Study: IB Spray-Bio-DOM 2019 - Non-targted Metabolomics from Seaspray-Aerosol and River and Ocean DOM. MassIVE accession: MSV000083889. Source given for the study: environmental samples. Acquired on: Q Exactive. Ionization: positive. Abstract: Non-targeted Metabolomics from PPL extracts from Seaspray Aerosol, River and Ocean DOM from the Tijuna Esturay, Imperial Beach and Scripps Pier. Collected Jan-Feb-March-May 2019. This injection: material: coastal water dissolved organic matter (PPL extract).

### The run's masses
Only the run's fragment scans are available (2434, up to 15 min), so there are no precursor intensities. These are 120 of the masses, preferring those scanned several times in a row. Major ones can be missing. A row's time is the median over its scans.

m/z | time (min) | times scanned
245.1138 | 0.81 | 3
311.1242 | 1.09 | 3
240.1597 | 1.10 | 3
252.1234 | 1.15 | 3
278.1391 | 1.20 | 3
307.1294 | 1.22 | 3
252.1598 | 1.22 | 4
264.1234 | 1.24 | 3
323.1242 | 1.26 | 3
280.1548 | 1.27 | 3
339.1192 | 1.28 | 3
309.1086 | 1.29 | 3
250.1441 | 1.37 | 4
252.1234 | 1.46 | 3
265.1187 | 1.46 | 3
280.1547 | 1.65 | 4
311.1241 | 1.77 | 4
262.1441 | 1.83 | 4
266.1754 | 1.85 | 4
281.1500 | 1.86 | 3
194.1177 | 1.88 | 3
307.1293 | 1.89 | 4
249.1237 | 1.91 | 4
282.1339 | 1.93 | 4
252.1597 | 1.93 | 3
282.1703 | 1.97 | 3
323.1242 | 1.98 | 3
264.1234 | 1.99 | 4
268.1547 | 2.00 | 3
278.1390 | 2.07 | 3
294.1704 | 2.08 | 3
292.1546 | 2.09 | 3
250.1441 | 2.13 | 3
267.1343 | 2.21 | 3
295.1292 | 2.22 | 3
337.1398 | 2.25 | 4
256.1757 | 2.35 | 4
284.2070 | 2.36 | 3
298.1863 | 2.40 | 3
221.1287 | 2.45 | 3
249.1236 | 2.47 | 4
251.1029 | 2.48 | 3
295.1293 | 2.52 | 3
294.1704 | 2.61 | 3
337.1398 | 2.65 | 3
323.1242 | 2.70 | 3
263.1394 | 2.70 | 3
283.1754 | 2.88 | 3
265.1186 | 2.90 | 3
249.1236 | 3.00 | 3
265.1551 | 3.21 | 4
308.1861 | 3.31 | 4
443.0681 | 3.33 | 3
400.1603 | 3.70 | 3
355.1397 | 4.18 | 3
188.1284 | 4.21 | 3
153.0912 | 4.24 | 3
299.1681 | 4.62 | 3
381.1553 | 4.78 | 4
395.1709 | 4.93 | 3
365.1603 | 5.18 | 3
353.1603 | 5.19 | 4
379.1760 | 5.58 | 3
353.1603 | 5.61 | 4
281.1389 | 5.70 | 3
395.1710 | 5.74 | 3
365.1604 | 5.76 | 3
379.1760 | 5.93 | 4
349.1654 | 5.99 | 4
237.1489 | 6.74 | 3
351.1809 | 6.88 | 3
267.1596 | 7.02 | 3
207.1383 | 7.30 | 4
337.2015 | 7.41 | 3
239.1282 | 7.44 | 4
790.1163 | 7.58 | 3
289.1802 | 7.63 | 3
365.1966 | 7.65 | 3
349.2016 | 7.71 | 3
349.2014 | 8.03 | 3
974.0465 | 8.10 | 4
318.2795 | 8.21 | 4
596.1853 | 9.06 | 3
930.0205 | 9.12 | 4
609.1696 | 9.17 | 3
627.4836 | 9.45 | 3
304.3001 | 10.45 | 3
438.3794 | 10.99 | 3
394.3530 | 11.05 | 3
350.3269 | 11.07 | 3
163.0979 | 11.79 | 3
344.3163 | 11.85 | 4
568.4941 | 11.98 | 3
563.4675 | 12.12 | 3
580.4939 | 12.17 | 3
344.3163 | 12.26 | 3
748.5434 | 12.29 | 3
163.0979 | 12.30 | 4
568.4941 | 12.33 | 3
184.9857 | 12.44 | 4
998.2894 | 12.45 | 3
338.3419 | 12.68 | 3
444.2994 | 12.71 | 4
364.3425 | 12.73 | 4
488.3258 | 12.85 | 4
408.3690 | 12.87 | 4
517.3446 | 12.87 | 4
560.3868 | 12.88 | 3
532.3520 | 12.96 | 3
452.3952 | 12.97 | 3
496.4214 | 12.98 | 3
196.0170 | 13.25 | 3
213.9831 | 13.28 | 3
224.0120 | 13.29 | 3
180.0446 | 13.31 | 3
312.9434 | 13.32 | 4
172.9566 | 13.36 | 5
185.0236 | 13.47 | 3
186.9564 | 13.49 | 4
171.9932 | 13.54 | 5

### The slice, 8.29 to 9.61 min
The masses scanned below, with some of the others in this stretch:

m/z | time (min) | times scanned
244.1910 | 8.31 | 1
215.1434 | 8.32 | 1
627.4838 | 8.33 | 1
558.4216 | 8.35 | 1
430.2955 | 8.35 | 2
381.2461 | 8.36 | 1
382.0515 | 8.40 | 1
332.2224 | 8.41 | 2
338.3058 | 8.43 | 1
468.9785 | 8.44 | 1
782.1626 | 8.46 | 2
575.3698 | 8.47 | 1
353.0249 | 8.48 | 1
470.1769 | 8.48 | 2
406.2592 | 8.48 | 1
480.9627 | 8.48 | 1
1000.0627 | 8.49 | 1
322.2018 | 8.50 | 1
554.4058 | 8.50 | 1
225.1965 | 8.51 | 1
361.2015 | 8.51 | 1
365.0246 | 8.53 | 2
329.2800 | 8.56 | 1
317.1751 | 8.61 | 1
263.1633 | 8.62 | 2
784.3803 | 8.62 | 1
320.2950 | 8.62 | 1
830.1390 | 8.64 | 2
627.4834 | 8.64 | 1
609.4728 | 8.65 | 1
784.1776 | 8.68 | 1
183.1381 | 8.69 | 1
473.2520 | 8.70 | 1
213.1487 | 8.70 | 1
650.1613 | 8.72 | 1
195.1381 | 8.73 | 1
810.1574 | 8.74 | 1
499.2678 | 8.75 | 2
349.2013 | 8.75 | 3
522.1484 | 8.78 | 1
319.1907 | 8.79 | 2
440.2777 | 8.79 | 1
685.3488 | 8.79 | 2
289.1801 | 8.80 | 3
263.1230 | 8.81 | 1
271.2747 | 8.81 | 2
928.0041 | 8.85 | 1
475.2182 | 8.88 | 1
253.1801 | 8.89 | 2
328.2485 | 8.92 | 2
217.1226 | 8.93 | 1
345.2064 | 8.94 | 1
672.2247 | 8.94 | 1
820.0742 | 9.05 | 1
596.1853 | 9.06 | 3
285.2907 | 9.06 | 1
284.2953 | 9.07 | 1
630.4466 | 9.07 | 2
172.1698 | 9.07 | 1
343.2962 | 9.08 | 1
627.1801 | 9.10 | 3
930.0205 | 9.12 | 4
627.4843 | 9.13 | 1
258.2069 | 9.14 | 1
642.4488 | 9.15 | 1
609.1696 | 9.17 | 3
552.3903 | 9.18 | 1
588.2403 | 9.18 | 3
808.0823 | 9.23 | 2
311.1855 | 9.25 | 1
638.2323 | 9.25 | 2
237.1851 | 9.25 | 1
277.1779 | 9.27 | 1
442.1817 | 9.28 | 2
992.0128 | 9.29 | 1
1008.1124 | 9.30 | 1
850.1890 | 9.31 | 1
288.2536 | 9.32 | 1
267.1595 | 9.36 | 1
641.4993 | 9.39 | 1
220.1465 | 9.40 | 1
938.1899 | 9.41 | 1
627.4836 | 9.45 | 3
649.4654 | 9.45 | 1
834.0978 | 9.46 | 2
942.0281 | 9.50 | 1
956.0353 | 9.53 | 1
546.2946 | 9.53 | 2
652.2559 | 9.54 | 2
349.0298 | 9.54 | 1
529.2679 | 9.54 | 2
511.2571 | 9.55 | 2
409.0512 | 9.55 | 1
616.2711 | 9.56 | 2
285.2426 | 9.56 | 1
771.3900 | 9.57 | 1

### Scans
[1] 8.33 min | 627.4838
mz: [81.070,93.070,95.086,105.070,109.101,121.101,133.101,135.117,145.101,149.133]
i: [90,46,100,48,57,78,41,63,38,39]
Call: Ion C36H67O8+, likely [M+H]+ of C36H66O8; structure open. Confidence 0.84.
Annotated peaks:
  m/z 81.070 C6H9+
  m/z 93.070 C7H9+
  m/z 95.086 C7H11+
  m/z 105.070 C8H9+
  m/z 109.101 C8H13+
  m/z 121.101 C9H13+
  m/z 133.101 C10H13+
  m/z 135.117 C10H15+
  m/z 145.101 C11H13+
  m/z 149.133 C11H17+

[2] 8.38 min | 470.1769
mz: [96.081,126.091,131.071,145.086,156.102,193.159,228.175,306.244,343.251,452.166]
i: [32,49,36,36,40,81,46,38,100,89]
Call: Mass differences fit H2O to 452.166. Small ions: 156.102 C8H14NO2+, 145.086 C7H13O3+, 131.071 C6H11O3+, 126.091 C7H12NO+, 96.081 C6H10N+. Tentative formulas, best first: C23H33ClNO5S+, score 0.22. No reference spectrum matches.

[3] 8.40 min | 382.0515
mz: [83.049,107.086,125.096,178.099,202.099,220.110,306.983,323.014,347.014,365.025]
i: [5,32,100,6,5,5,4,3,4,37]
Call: Mass differences fit NH3 to 365.025. Small ions: 125.096 C8H13O+, 107.086 C8H11+, 83.049 C5H7O+. Tentative formulas, best first: C17H17ClNO5S+, score 0.08. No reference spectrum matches.

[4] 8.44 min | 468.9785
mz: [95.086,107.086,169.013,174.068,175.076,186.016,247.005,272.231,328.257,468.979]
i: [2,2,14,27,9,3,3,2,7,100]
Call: Small ions: 107.086 C8H11+, 95.086 C7H11+. No confident formula. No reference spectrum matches.

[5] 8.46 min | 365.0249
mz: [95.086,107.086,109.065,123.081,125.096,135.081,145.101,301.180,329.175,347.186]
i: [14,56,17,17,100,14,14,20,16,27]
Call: Small ions: 145.101 C11H13+, 135.081 C9H11O+, 125.096 C8H13O+, 123.081 C8H11O+, 109.065 C7H9O+, 107.086 C8H11+, 95.086 C7H11+. Tentative formulas, best first: C14H14BrN4O3+, score 0.15. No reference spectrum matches.

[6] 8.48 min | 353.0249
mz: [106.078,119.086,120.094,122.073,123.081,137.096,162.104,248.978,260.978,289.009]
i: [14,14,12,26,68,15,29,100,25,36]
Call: Mass differences fit CH2O2 + H2O to 289.009. Small ions: 137.096 C9H13O+, 123.081 C8H11O+, 119.086 C9H11+. Tentative formulas, best first: C16H14ClO5S+, score 0.24; C17H14KO4S+, score 0.08. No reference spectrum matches.

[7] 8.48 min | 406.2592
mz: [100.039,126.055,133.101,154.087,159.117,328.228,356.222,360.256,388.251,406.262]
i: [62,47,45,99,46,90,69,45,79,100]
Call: Small ions: 159.117 C12H15+, 154.087 C8H12NO2+, 133.101 C10H13+, 126.055 C6H8NO2+, 100.039 C4H6NO2+. No confident formula. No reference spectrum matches.

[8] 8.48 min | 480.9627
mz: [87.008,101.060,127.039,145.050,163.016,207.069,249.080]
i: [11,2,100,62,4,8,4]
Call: Small ions: 145.050 C6H9O4+, 127.039 C6H7O3+, 87.008 C3H3O3+. No confident formula. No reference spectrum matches.

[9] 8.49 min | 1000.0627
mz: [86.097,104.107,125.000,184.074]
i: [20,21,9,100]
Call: Small ions: 104.107 C5H14NO+, 86.097 C5H12N+. Often a marker: 104.107 (choline); isomers are possible. No confident formula. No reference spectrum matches.

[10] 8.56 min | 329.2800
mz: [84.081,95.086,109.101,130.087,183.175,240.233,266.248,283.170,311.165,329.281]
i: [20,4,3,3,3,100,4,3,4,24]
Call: Ion C18H37N2O3+, likely [M+H]+ of C18H36N2O3; structure open. Confidence 0.86. Class: Carboxylic acids and derivatives.
Annotated peaks:
  m/z 84.081 C5H10N+
  m/z 240.233 C15H30NO+ loss of C3H7NO2
  m/z 266.248 C17H32NO+ loss of CH5NO2
  m/z 329.281 C18H37N2O3+ (precursor)

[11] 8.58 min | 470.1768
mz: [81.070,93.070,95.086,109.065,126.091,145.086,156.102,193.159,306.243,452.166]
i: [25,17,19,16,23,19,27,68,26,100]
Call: Mass differences fit H2O to 452.166. Tentative formulas, best first: C20H28N3O10+, score 0.57; C23H33ClNO5S+, score 0.19. Top candidate: [M+H]+ of C20H27N3O10. If C20H28N3O10+: peaks explained: 452.166 C20H26N3O9+, 193.159 C13H21O+, 156.102 C8H14NO2+, 145.086 C7H13O3+, 126.091 C7H12NO+, 109.065 C7H9O+, 95.086 C7H11+, 93.070 C7H9+, 81.070 C6H9+. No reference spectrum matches.

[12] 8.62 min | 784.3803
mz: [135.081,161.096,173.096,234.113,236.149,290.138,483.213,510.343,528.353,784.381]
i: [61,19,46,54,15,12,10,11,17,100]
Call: Small ions: 135.081 C9H11O+. No confident formula. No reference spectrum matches.

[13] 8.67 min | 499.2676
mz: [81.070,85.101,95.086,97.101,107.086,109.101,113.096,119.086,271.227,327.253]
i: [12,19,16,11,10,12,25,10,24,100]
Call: A weak lead: LPG 16:1;O, C22H43O10P, [M+H]+. Confidence 0.75.
Annotated peaks:
  m/z 81.070 C6H9+
  m/z 85.101 C6H13+
  m/z 95.086 C7H11+
  m/z 97.101 C7H13+
  m/z 107.086 C8H11+
  m/z 109.101 C8H13+
  m/z 113.096 C7H13O+
  m/z 119.086 C9H11+
  m/z 271.227 C16H31O3+
  m/z 327.253 C19H35O4+ loss of C3H9O6P

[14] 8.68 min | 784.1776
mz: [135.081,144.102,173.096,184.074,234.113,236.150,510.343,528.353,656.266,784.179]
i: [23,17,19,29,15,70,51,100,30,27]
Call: Small ions: 144.102 C7H14NO2+, 135.081 C9H11O+. No confident formula. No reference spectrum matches.

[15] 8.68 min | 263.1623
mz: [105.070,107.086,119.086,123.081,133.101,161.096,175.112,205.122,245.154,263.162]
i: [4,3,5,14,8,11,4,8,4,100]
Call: Ion C14H24NaO3+, likely [M+Na]+ of C14H24O3; structure open. This ion alone may not settle the call. Confidence 0.77.
Annotated peaks:
  m/z 105.070 C8H9+
  m/z 107.086 C8H11+ loss of C6H13NaO3
  m/z 119.086 C9H11+
  m/z 123.081 C8H11O+ loss of C6H13NaO2
  m/z 133.101 C10H13+
  m/z 161.096 C11H13O+
  m/z 175.112 C12H15O+
  m/z 263.162 C14H24NaO3+ (precursor)

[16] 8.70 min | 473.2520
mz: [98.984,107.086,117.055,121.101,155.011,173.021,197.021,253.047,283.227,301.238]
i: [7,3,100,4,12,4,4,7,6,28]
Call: A weak lead: LPG 14:0;O, C20H41O10P, [M+H]+. Confidence 0.64.
Annotated peaks:
  m/z 98.984 H4O4P+
  m/z 117.055 C5H9O3+
  m/z 155.011 C3H8O5P+
  m/z 173.021 C3H10O6P+
  m/z 253.047 C8H14O7P+
  m/z 283.227 C17H31O3+
  m/z 301.238 C17H33O4+ loss of C3H9O6P

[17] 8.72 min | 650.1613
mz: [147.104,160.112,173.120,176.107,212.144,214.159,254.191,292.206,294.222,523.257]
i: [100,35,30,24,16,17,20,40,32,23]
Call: Small ions: 160.112 C11H14N+. No confident formula. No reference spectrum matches.

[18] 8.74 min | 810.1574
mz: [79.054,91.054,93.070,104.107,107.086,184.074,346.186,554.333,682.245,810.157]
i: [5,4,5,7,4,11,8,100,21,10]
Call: Small ions: 104.107 C5H14NO+, 79.054 C6H7+. No confident formula. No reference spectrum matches.

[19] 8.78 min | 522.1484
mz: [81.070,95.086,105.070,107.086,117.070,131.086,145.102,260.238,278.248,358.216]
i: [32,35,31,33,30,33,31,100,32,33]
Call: Small ions: 145.102 C11H13+, 131.086 C10H11+, 117.070 C9H9+, 107.086 C8H11+, 105.070 C8H9+, 95.086 C7H11+, 81.070 C6H9+. No confident formula. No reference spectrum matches.

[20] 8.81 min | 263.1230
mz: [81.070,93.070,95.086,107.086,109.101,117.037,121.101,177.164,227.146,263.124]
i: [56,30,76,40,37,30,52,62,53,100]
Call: Best ion formula, uncertain: C13H24ClOS+. Confidence 0.53.
Annotated peaks:
  m/z 81.070 C6H9+ loss of C7H15ClOS
  m/z 93.070 C7H9+
  m/z 95.086 C7H11+ loss of C6H13ClOS
  m/z 107.086 C8H11+
  m/z 109.101 C8H13+ loss of C5H11ClOS
  m/z 117.037 C5H9OS+ loss of C8H15Cl
  m/z 121.101 C9H13+
  m/z 177.164 C13H21+
  m/z 227.146 C13H23OS+ loss of HCl
  m/z 263.124 C13H24ClOS+ (precursor)

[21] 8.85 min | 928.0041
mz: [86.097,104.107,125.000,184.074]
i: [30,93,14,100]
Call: Small ions: 104.107 C5H14NO+, 86.097 C5H12N+. Often a marker: 104.107 (choline); isomers are possible. No confident formula. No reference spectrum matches.

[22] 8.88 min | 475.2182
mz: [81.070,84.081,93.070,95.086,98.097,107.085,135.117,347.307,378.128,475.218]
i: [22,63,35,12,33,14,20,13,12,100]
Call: Small ions: 135.117 C10H15+, 107.085 C8H11+, 98.097 C6H12N+, 95.086 C7H11+, 93.070 C7H9+, 84.081 C5H10N+, 81.070 C6H9+. Often a marker: 84.081 (lysine or pipecolate immonium); isomers are possible. No confident formula. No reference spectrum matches.

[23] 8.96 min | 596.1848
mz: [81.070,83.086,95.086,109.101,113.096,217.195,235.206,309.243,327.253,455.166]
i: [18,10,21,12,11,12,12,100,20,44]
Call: Mass differences fit C2H8NO4P to 455.166. Small ions: 113.096 C7H13O+, 109.101 C8H13+, 95.086 C7H11+, 83.086 C6H11+, 81.070 C6H9+. No confident formula. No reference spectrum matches.

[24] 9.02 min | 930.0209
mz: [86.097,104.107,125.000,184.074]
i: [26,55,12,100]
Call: Small ions: 104.107 C5H14NO+, 86.097 C5H12N+. Often a marker: 104.107 (choline); isomers are possible. No confident formula. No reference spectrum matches.

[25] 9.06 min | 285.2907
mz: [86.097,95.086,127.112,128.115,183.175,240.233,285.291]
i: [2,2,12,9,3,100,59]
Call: [M+H]+ of C17H36N2O; a weak lead is N-[3-(Dimethylamino)propyl]dodecanamide, CCCCCCCCCCCC(=O)NCCCN(C)C or something close to it. Confidence 0.64. Class: Fatty Acyls.
Annotated peaks:
  m/z 127.112 C8H15O+ loss of C9H22N2
  m/z 240.233 C15H30NO+ loss of C2H7N
  m/z 285.291 C17H37N2O+ (precursor)

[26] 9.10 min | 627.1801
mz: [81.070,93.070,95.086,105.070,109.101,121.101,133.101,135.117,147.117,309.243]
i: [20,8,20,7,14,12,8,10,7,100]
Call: Small ions: 147.117 C11H15+, 135.117 C10H15+, 133.101 C10H13+, 121.101 C9H13+, 109.101 C8H13+, 105.070 C8H9+, 95.086 C7H11+, 93.070 C7H9+, 81.070 C6H9+. Tentative formulas, best first: C23H36N2O16P+, score 0.14. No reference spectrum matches.

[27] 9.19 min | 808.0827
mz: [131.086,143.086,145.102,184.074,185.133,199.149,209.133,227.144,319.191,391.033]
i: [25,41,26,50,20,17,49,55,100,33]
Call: Small ions: 145.102 C11H13+, 143.086 C11H11+, 131.086 C10H11+. No confident formula. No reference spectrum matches.

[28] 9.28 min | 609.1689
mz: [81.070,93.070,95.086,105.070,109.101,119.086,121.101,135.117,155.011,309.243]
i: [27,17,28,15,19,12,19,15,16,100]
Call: Small ions: 135.117 C10H15+, 121.101 C9H13+, 119.086 C9H11+, 109.101 C8H13+, 105.070 C8H9+, 95.086 C7H11+, 93.070 C7H9+, 81.070 C6H9+. No confident formula. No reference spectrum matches.

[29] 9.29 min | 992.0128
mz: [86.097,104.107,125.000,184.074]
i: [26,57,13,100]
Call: Small ions: 104.107 C5H14NO+, 86.097 C5H12N+. Often a marker: 104.107 (choline); isomers are possible. No confident formula. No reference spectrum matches.

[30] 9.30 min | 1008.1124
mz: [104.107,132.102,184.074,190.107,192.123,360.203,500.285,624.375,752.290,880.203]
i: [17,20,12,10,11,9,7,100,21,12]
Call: Small ions: 132.102 C6H14NO2+, 104.107 C5H14NO+. Often a marker: 104.107 (choline); isomers are possible. No confident formula. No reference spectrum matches.

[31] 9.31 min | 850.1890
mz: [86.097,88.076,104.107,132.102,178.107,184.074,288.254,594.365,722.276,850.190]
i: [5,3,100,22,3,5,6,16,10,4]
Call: Small ions: 132.102 C6H14NO2+, 104.107 C5H14NO+. Often a marker: 104.107 (choline); isomers are possible. No confident formula. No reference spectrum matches.

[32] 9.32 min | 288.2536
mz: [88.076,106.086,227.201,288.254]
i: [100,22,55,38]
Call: [M+H]+ of C16H33NO3; a weak lead is Lauryl diethanolamide, CCCCCCCCCCCC(=O)N(CCO)CCO or something close to it. Confidence 0.61. Class: Fatty Acyls.
Annotated peaks:
  m/z 88.076 C4H10NO+
  m/z 106.086 C4H12NO2+ loss of C12H22O
  m/z 227.201 C14H27O2+ loss of C2H7NO
  m/z 288.254 C16H34NO3+ (precursor)

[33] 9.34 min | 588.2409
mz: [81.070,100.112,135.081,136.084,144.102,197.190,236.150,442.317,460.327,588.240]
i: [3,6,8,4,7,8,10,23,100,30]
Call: Small ions: 144.102 C7H14NO2+, 135.081 C9H11O+, 100.112 C6H14N+. No confident formula. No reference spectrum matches.

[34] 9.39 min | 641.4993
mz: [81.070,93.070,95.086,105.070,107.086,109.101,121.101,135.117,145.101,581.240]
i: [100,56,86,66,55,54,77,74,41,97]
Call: Ion C37H69O8+, likely [M+H]+ of C37H68O8; structure open. Confidence 0.88.
Annotated peaks:
  m/z 81.070 C6H9+
  m/z 93.070 C7H9+
  m/z 95.086 C7H11+
  m/z 105.070 C8H9+
  m/z 107.086 C8H11+
  m/z 109.101 C8H13+
  m/z 121.101 C9H13+
  m/z 135.117 C10H15+
  m/z 145.101 C11H13+

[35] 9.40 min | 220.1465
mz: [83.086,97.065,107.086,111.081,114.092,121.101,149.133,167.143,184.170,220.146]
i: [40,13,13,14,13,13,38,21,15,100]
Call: [M+H]+ of C11H22ClNO; a weak lead is 11-chloroundecanamide, NC(=O)CCCCCCCCCCCl or something close to it. Confidence 0.54.
Annotated peaks:
  m/z 83.086 C6H11+ loss of C5H12ClNO
  m/z 97.065 C6H9O+
  m/z 107.086 C8H11+
  m/z 111.081 C7H11O+
  m/z 114.092 C6H12NO+ loss of C5H11Cl
  m/z 184.170 C11H22NO+ loss of HCl
  m/z 220.146 C11H23ClNO+ (precursor)

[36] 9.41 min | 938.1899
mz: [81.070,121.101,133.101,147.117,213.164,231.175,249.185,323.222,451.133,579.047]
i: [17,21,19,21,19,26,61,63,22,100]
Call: Small ions: 147.117 C11H15+, 133.101 C10H13+, 121.101 C9H13+, 81.070 C6H9+. No confident formula. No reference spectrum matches.

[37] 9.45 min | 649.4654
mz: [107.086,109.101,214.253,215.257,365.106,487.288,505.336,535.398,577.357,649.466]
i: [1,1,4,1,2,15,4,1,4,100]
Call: Best ion formula, uncertain: C36H66NaO8+. This ion alone may not settle the call.

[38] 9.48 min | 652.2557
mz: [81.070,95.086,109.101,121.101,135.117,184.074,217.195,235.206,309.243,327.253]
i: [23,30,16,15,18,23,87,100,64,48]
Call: Small ions: 135.117 C10H15+, 121.101 C9H13+, 109.101 C8H13+, 95.086 C7H11+, 81.070 C6H9+. Tentative formulas, best first: C38H38NO9+, score 0.25; C26H42N3O16+, score 0.16. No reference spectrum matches.

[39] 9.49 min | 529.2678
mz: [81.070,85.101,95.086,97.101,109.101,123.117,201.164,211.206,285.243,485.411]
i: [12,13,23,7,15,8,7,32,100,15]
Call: Probably SQMG 14:0, C23H44O11S, as [M+H]+. Confidence 0.82.
Annotated peaks:
  m/z 81.070 C6H9+
  m/z 85.101 C6H13+
  m/z 95.086 C7H11+
  m/z 97.101 C7H13+
  m/z 109.101 C8H13+
  m/z 123.117 C9H15+
  m/z 201.164 C15H21+
  m/z 211.206 C14H27O+
  m/z 285.243 C17H33O3+

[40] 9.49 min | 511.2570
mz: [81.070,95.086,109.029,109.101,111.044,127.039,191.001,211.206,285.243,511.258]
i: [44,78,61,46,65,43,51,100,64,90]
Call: Probably SQMG 14:0, C23H44O11S, as [M+H-H2O]+. This scan alone may not settle the call. Confidence 0.71.
Annotated peaks:
  m/z 81.070 C6H9+
  m/z 95.086 C7H11+
  m/z 109.029 C6H5O2+
  m/z 109.101 C8H13+
  m/z 111.044 C6H7O2+
  m/z 127.039 C6H7O3+
  m/z 191.001 C6H7O5S+
  m/z 211.206 C14H27O+
  m/z 285.243 C17H33O3+
  m/z 511.258 C23H43O10S+ (precursor)

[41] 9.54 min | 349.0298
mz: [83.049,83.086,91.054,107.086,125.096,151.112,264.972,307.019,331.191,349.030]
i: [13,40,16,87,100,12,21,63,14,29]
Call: Mass differences fit C2H2O to 307.019. Tentative formulas, best first: C14H14BrN4O2+, score 0.63; C17H14ClO4S+, score 0.08. Top candidate: [M+H]+ of C14H13BrN4O2. If C14H14BrN4O2+: assigned ions: 307.019 C12H12BrN4O+, 264.972 C9H6BrN4O+, 107.086 C8H11+, 91.054 C7H7+, 83.086 C6H11+, 83.049 C5H7O+. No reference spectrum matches.

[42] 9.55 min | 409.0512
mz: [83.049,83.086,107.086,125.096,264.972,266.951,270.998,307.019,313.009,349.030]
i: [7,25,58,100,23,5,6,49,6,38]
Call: Mass differences fit C2H4O2 to 349.030. Small ions: 125.096 C8H13O+, 107.086 C8H11+, 83.086 C6H11+, 83.049 C5H7O+. Tentative formulas, best first: C12H19NaO12P+, score 0.25; C19H18ClO6S+, score 0.10. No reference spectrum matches.

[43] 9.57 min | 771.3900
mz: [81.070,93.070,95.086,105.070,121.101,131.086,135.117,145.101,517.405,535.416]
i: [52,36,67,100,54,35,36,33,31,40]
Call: Small ions: 145.101 C11H13+, 135.117 C10H15+, 131.086 C10H11+, 121.101 C9H13+, 105.070 C8H9+, 95.086 C7H11+, 93.070 C7H9+, 81.070 C6H9+. No confident formula. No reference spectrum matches.

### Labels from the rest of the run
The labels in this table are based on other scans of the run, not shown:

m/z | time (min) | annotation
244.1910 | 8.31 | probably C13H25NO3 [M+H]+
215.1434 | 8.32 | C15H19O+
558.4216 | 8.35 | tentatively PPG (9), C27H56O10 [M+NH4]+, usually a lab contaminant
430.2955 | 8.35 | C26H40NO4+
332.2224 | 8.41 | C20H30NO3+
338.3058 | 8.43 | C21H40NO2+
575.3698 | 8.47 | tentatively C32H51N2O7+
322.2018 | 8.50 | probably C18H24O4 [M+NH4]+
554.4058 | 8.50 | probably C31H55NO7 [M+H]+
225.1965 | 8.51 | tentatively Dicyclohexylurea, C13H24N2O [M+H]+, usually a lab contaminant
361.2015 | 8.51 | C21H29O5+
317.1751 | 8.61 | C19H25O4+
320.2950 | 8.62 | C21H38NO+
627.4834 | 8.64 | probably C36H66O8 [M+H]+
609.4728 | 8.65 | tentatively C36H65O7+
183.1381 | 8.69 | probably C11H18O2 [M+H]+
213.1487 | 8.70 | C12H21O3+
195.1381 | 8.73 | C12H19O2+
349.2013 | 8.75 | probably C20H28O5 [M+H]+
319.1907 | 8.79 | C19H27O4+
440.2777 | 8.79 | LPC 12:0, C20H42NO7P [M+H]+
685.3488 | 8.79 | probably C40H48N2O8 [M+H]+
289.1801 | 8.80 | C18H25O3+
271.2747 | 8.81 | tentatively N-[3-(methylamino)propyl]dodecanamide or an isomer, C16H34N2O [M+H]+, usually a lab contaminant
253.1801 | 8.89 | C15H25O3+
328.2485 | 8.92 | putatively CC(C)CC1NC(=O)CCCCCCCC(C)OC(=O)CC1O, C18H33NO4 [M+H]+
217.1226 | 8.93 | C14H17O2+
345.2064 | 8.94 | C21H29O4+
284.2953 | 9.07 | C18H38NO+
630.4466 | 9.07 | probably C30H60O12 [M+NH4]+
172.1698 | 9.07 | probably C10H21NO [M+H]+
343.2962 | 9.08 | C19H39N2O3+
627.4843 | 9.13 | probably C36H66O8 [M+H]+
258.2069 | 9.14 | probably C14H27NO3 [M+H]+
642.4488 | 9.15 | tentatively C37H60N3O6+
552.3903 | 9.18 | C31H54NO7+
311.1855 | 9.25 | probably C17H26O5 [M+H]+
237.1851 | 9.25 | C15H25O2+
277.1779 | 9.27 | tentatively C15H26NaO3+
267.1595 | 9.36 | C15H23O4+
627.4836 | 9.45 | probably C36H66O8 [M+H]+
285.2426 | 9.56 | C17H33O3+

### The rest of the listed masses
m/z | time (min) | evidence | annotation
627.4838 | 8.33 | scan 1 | probably C36H66O8 [M+H]+
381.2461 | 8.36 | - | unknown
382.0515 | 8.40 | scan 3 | unknown
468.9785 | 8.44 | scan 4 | unknown
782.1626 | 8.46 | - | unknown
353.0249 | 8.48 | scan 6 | unknown
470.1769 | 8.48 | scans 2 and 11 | unknown
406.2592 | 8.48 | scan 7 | unknown
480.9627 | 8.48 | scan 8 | unknown
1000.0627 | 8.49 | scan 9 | unknown
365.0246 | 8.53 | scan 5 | unknown
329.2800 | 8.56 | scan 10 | probably C18H36N2O3 [M+H]+
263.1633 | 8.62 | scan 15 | probably C14H24O3 [M+Na]+
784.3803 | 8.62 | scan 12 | unknown
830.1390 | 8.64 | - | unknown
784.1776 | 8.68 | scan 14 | unknown
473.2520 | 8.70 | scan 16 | tentatively LPG 14:0;O, C20H41O10P [M+H]+
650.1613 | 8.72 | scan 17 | unknown
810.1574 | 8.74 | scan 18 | unknown
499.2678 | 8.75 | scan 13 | tentatively LPG 16:1;O, C22H43O10P [M+H]+
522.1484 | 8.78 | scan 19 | unknown
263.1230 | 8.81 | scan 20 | tentatively C13H24ClOS+
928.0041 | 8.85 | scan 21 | unknown
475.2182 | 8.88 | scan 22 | unknown
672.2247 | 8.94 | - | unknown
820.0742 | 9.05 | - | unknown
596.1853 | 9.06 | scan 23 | unknown
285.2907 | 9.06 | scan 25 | tentatively N-[3-(Dimethylamino)propyl]dodecanamide or an isomer, C17H36N2O [M+H]+, usually a lab contaminant
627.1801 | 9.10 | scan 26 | unknown
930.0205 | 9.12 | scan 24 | unknown
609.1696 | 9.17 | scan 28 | unknown
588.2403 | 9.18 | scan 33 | unknown
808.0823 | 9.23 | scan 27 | unknown
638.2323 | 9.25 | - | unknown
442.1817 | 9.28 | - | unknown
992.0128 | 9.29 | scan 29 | unknown
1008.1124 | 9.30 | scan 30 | unknown
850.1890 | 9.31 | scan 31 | unknown
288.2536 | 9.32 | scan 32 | tentatively Lauryl diethanolamide or an isomer, C16H33NO3 [M+H]+, usually a lab contaminant
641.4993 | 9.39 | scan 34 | probably C37H68O8 [M+H]+
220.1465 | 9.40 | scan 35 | tentatively 11-chloroundecanamide or an isomer, C11H22ClNO [M+H]+, usually a lab contaminant
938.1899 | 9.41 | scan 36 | unknown
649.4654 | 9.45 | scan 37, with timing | probably [M+Na]+ of the molecule that gives 627.4836 (C36H66O8)
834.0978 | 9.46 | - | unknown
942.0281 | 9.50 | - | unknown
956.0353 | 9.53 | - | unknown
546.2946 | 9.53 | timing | probably [M+NH4]+ of the molecule that gives 529.2679 (likely SQMG 14:0)
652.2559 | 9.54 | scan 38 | unknown
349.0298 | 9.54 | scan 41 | unknown
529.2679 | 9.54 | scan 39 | likely SQMG 14:0, C23H44O11S [M+H]+
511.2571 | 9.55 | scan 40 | likely SQMG 14:0, C23H44O11S [M+H-H2O]+
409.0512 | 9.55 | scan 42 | unknown
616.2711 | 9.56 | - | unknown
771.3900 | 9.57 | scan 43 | unknown

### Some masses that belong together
- At 9.45 min, 2 masses probably come from one molecule, C36H66O8: 627.4836 [M+H]+ and 649.4654 [M+Na]+.
- At 9.54 min, 2 masses probably come from one molecule, likely SQMG 14:0 (C23H44O11S): 529.2679 [M+H]+ and 546.2946 [M+NH4]+.